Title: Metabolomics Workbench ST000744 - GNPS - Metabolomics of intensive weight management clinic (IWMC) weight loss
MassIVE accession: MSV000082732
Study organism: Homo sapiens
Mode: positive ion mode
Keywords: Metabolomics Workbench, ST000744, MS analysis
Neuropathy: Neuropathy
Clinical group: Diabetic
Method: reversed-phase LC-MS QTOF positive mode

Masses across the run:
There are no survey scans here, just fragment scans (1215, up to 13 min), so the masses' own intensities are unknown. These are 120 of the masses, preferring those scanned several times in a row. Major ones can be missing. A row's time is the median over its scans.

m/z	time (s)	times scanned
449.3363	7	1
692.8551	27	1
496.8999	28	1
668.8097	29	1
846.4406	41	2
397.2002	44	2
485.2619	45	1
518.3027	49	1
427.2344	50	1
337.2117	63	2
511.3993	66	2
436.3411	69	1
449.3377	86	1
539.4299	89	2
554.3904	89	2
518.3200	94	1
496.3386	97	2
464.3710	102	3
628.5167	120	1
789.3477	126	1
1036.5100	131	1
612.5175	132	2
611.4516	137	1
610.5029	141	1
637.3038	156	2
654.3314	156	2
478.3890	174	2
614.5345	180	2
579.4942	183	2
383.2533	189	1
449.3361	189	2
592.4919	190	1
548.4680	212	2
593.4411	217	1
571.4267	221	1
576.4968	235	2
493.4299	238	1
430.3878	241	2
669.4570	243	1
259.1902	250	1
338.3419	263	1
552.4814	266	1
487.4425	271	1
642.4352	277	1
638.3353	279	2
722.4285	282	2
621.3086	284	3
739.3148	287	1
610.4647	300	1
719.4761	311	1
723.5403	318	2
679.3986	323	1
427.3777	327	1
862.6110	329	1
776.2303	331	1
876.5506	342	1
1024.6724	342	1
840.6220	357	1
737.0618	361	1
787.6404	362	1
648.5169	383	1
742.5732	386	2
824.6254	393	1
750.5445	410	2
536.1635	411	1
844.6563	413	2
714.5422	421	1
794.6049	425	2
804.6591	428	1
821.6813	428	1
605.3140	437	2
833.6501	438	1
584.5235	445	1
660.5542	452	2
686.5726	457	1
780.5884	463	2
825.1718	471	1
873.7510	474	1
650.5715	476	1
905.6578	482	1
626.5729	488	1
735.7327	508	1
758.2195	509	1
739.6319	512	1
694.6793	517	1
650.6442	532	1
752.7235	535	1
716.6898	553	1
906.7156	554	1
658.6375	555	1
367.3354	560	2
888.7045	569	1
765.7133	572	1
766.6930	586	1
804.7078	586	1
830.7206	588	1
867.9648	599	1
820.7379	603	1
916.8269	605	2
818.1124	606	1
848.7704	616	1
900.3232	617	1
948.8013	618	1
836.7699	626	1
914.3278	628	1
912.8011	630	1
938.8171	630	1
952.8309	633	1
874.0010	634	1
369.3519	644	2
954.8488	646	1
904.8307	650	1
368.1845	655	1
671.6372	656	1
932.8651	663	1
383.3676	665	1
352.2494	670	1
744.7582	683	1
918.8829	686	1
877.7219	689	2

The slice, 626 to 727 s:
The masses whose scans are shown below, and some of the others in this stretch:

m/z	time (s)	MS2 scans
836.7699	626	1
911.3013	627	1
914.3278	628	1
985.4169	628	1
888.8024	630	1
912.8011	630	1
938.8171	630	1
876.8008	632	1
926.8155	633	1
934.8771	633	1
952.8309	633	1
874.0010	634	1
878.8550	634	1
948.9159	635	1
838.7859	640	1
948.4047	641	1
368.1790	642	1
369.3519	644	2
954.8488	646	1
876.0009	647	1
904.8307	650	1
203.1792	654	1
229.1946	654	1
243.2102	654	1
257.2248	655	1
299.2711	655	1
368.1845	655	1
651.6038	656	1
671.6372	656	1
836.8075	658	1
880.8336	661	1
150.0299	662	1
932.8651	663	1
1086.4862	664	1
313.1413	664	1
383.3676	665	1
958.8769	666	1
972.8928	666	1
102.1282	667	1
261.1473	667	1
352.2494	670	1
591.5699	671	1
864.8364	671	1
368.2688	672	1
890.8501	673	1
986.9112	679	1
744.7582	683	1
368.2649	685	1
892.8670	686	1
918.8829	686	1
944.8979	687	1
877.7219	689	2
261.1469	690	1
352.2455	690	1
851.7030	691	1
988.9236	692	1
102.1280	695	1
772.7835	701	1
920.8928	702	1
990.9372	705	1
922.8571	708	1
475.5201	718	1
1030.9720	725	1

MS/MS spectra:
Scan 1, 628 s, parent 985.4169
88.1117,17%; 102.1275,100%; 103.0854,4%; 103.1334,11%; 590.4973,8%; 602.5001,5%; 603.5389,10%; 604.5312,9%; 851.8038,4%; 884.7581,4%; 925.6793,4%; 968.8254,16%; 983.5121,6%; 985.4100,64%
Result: Fragments with one fitting formula: 102.1275 C6H16N+, 88.1117 C5H14N+.

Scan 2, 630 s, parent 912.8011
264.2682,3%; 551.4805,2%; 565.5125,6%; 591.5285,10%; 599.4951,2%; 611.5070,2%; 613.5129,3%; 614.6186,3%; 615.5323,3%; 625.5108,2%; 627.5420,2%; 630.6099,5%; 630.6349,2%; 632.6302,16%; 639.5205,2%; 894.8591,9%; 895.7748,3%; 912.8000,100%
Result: Ion formula C58H106NO6+; adduct and structure open. Estimated probability 0.99. Class: Glycerolipids.
Peaks: m/z 264.2682 C18H34N+; m/z 551.4805 C38H63O2+; m/z 611.5070 C40H67O4+; m/z 614.6186 C42H80NO+; m/z 615.5323 C40H71O4+; m/z 630.6099 C46H78+•; m/z 632.6302 C42H82NO2+; m/z 639.5205 C41H69NO4+•; m/z 895.7748 C58H103O6+ (loss of NH3); m/z 912.8000 C58H106NO6+ (precursor)

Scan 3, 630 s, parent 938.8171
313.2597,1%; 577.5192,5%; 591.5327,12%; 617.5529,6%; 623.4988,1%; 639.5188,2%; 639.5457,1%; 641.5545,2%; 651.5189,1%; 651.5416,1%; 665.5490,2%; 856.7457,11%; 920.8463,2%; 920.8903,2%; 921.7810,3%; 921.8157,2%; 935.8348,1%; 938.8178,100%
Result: Ion formula probably C60H108NO6+. Estimated probability 0.79. Class: Glycerolipids.
Peaks: m/z 577.5192 C37H69O4+; m/z 591.5327 C38H71O4+; m/z 623.4988 C41H67O4+; m/z 639.5188 C41H69NO4+•; m/z 651.5189 C42H69NO4+•; m/z 665.5490 C44H73O4+; m/z 856.7457 C55H100O6+•; m/z 921.8157 C60H107NO5+•; m/z 938.8178 C60H108NO6+ (precursor)

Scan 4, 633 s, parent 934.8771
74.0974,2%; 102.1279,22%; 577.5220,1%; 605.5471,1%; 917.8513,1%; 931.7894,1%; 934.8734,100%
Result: Fragments with one fitting formula: 102.1279 C6H16N+, 74.0974 C4H12N+.

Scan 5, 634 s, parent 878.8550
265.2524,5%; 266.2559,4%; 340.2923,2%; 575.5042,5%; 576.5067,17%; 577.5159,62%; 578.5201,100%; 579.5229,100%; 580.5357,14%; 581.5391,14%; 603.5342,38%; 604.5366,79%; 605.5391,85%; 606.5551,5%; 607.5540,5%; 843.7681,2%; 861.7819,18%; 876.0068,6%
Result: Ion formula probably C56H112NO5+. Much of the strong signal is not assigned to this ion.

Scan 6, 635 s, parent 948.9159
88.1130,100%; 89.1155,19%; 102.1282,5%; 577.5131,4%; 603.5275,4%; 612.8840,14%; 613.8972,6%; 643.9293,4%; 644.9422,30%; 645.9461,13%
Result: Fragments with one fitting formula: 102.1282 C6H16N+, 88.1130 C5H14N+.

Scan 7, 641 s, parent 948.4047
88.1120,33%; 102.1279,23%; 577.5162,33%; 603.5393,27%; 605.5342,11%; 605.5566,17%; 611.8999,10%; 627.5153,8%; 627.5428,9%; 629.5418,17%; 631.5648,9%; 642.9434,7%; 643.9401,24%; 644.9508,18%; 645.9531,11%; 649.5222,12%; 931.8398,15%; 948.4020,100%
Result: Fragments with one fitting formula: 102.1279 C6H16N+, 88.1120 C5H14N+.

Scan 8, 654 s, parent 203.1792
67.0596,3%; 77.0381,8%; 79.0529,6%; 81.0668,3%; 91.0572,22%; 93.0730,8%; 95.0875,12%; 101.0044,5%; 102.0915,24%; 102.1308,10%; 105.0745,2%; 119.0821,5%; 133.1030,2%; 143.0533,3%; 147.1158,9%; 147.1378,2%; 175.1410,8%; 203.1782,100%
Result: Ion formula probably C15H23+.

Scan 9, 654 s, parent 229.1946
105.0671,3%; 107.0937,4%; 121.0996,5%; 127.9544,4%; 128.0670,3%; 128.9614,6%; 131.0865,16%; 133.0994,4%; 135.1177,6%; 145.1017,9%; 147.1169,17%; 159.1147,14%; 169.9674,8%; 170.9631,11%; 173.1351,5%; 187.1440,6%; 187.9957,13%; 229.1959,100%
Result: Ion formula probably C17H25+.

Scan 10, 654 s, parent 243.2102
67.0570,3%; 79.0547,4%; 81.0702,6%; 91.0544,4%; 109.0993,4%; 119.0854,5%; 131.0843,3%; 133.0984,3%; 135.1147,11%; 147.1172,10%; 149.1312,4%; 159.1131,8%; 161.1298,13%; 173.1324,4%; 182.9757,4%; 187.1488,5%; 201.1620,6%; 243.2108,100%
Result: Ion formula probably C18H27+.

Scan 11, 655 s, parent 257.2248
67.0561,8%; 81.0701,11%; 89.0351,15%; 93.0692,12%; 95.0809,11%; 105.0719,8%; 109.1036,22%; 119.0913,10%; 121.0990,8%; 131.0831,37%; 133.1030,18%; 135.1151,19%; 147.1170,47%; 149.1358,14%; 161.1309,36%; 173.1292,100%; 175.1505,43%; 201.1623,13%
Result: Precursor loses C4H8 to 201.1623. Fragments with one fitting formula: 147.1170 C11H15+, 93.0692 C7H9+, 81.0701 C6H9+.

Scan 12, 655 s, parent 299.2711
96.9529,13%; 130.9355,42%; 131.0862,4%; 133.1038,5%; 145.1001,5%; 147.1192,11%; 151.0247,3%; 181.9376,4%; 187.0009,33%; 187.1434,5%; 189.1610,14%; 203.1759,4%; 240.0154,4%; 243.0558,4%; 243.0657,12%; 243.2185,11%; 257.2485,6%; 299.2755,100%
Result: Unknown.

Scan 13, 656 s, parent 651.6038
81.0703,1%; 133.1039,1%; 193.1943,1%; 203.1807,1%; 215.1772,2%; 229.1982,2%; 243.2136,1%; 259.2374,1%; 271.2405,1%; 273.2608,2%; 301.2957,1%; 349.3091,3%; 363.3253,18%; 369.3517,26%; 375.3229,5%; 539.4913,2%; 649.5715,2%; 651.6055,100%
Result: A weak lead: CE 18:1, C45H78O2, [M+H]+. Estimated probability 0.59.
Peaks: m/z 81.0703 C6H9+; m/z 193.1943 C14H25+; m/z 271.2405 C20H31+; m/z 349.3091 C23H41O2+; m/z 363.3253 C24H43O2+; m/z 369.3517 C27H45+; m/z 375.3229 C25H43O2+; m/z 651.6055 C45H79O2+ (precursor)

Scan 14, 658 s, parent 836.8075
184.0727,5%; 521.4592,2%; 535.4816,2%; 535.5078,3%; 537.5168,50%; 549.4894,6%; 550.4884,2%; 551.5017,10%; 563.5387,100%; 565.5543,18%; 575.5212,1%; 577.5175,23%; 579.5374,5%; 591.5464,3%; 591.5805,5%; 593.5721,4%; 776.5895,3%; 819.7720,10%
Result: Ion formula probably C53H106NO5+.
Peaks: m/z 551.5017 C35H67O4+; m/z 563.5387 C37H71O3+; m/z 565.5543 C37H73O3+; m/z 579.5374 C37H71O4+

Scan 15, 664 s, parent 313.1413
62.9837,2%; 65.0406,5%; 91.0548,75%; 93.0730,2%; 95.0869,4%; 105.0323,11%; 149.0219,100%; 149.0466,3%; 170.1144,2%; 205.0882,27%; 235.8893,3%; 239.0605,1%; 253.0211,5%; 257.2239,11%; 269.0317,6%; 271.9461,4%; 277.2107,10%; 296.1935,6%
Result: Ion formula probably C19H21O4+. The call may need more than this one scan.

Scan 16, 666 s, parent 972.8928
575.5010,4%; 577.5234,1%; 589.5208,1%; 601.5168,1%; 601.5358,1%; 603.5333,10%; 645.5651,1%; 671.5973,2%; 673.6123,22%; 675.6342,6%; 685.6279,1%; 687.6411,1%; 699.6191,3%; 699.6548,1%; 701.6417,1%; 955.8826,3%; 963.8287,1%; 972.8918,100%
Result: triacylglycerol; TG 59:3; C62H114O6; [M+NH4]+.
Peaks: m/z 575.5010 C37H67O4+; m/z 589.5208 C38H69O4+; m/z 601.5168 C39H69O4+; m/z 603.5333 C39H71O4+; m/z 671.5973 C44H79O4+; m/z 673.6123 C44H81O4+; m/z 699.6191 C45H81NO4+•; m/z 701.6417 C46H85O4+; m/z 972.8918 C62H118NO6+ (precursor)

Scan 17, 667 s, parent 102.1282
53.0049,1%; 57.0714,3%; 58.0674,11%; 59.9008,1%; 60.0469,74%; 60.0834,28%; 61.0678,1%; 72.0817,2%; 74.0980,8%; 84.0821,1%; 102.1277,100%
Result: Ion formula probably C6H16N+.

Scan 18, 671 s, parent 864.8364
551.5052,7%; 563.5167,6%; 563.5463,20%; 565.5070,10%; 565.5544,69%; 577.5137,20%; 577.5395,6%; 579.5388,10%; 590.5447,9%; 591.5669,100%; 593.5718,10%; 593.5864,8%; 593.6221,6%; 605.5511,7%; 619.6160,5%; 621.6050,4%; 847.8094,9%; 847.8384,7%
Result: Ion formula probably C55H110NO5+.
Peaks: m/z 551.5052 C35H67O4+; m/z 565.5544 C37H73O3+; m/z 591.5669 C39H75O3+; m/z 593.5864 C39H77O3+; m/z 593.6221 C40H81O2+; m/z 847.8094 C55H107O5+ (loss of NH3)

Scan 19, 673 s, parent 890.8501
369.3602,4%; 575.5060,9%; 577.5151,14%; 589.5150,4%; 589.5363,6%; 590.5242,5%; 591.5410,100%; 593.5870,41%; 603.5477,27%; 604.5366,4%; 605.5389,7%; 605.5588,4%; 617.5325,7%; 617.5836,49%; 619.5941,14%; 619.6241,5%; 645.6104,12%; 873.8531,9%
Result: Ion formula C57H112NO5+; adduct and structure open. A better scan would help confirm this.

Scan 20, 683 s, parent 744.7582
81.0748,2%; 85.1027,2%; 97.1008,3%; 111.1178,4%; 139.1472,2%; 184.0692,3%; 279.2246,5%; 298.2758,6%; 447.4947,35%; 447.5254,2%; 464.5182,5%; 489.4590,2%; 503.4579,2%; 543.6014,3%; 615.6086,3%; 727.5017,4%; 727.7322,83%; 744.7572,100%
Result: Likely formula C50H94O2 ([M+NH4]+, ion C50H98NO2+). Estimated probability 0.79.
Peaks: m/z 111.1178 C8H15+; m/z 298.2758 C18H36NO2+; m/z 447.4947 C32H63+; m/z 464.5182 C32H66N+; m/z 615.6086 C42H79O2+; m/z 727.7322 C50H95O2+ (loss of NH3); m/z 744.7572 C50H98NO2+ (precursor)
Ranked candidates for C50H94O2 [M+NH4]+: dotriacontyl (9Z,12Z,15Z)-octadeca-9,12,15-trienoate, CCC=CCC=CCC=CCCCCCCCC(=O)OCCCCCCCCCCCCCCCCCCCCCCCCCCCCCCCC, p=0.28; CCC=CCC=CCC=CCCCCCCCC(=O)OCCCCCCCCCCCCCCCCCCCCCCCCCCCCC(C)CC, p=0.08; CCC=CCC=CCC=CCCCCCCCC(=O)OCCCCCCCCCCCCCCCCCCCCCCCCCCCCCC(C)C, p=0.07; other, p=0.57

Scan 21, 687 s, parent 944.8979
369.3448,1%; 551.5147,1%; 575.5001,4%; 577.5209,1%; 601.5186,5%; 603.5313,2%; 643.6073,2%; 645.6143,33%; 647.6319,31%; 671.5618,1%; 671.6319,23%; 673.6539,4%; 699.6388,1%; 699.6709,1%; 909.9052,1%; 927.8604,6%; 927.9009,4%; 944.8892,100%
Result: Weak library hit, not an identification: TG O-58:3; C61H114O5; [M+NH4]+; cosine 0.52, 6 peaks. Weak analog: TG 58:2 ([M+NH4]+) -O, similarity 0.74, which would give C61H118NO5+.

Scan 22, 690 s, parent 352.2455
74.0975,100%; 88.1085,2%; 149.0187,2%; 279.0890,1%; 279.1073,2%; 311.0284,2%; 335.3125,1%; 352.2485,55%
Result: Ion formula probably C20H34NO4+. A better scan would help confirm this.

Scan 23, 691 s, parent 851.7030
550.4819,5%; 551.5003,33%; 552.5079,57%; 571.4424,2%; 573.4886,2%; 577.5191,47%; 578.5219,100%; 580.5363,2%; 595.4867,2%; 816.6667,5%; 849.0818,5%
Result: Ion formula probably C53H96NaO6+.

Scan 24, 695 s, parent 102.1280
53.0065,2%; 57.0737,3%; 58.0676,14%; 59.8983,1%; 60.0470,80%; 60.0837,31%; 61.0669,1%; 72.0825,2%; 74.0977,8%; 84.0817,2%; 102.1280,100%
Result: Ion formula probably C6H16N+. Much of the strong signal is not assigned to this ion.

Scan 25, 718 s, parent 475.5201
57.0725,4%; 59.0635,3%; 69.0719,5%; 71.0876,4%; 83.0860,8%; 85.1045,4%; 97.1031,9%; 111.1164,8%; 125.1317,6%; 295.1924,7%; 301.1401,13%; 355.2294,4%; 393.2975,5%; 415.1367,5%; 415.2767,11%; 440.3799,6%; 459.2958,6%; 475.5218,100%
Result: Fragments with one fitting formula: 125.1317 C9H17+, 111.1164 C8H15+, 83.0860 C6H11+.

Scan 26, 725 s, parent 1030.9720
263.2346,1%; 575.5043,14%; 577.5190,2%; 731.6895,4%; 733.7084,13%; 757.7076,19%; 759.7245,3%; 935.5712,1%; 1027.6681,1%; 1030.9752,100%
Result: Ion formula probably C66H128NO6+.
Peaks: m/z 575.5043 C37H67O4+; m/z 577.5190 C37H69O4+; m/z 731.6895 C48H91O4+; m/z 733.7084 C48H93O4+; m/z 757.7076 C50H93O4+; m/z 759.7245 C50H95O4+; m/z 1030.9752 C66H128NO6+ (precursor)

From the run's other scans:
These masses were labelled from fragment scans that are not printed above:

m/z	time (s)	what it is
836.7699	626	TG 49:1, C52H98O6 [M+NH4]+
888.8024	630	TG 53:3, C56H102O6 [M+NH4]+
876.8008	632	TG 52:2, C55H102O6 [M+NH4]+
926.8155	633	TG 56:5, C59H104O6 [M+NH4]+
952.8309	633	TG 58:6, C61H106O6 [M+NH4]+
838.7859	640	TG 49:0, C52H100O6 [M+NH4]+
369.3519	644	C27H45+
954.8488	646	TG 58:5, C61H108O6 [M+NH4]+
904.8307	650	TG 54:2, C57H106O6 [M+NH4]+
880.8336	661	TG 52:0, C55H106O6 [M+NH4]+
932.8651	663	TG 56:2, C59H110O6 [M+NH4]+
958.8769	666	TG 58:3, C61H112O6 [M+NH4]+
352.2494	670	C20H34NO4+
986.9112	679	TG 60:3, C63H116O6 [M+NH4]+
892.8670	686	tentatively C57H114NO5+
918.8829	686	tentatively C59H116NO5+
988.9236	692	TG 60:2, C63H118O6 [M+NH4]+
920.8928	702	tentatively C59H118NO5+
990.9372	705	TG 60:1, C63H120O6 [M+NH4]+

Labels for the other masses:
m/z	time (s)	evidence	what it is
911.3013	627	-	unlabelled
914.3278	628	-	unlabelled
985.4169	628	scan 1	unlabelled
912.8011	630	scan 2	C58H106NO6+
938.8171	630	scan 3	tentatively C60H108NO6+
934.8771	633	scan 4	unlabelled
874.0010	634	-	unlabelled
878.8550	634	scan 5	tentatively C56H112NO5+ (the spectrum may be mixed)
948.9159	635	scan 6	unlabelled
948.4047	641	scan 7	unlabelled
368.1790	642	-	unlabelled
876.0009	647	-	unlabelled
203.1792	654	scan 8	tentatively C15H23+
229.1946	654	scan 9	tentatively C17H25+
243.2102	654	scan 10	tentatively C18H27+
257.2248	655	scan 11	unlabelled
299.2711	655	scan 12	unlabelled
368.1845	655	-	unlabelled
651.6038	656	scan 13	tentatively CE 18:1, C45H78O2 [M+H]+
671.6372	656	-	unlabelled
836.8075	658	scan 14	tentatively C53H106NO5+
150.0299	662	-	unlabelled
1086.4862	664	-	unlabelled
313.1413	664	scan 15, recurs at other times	tentatively C19H21O4+ (perhaps background, or a peak's tail)
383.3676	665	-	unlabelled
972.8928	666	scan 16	TG 59:3, C62H114O6 [M+NH4]+
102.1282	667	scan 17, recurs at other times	tentatively C6H16N+ (perhaps background, or a peak's tail)
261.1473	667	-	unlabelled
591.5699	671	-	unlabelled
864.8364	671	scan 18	tentatively C55H110NO5+
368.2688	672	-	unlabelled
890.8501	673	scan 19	probably C57H112NO5+
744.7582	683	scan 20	probably C50H94O2 [M+NH4]+
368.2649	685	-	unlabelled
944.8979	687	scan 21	unlabelled
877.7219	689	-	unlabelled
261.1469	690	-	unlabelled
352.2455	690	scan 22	tentatively C20H34NO4+
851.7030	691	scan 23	tentatively C53H96NaO6+
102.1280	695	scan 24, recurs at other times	tentatively C6H16N+ (the spectrum may be mixed) (perhaps background, or a peak's tail)
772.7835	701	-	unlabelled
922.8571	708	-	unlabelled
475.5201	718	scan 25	unlabelled
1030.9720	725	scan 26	tentatively C66H128NO6+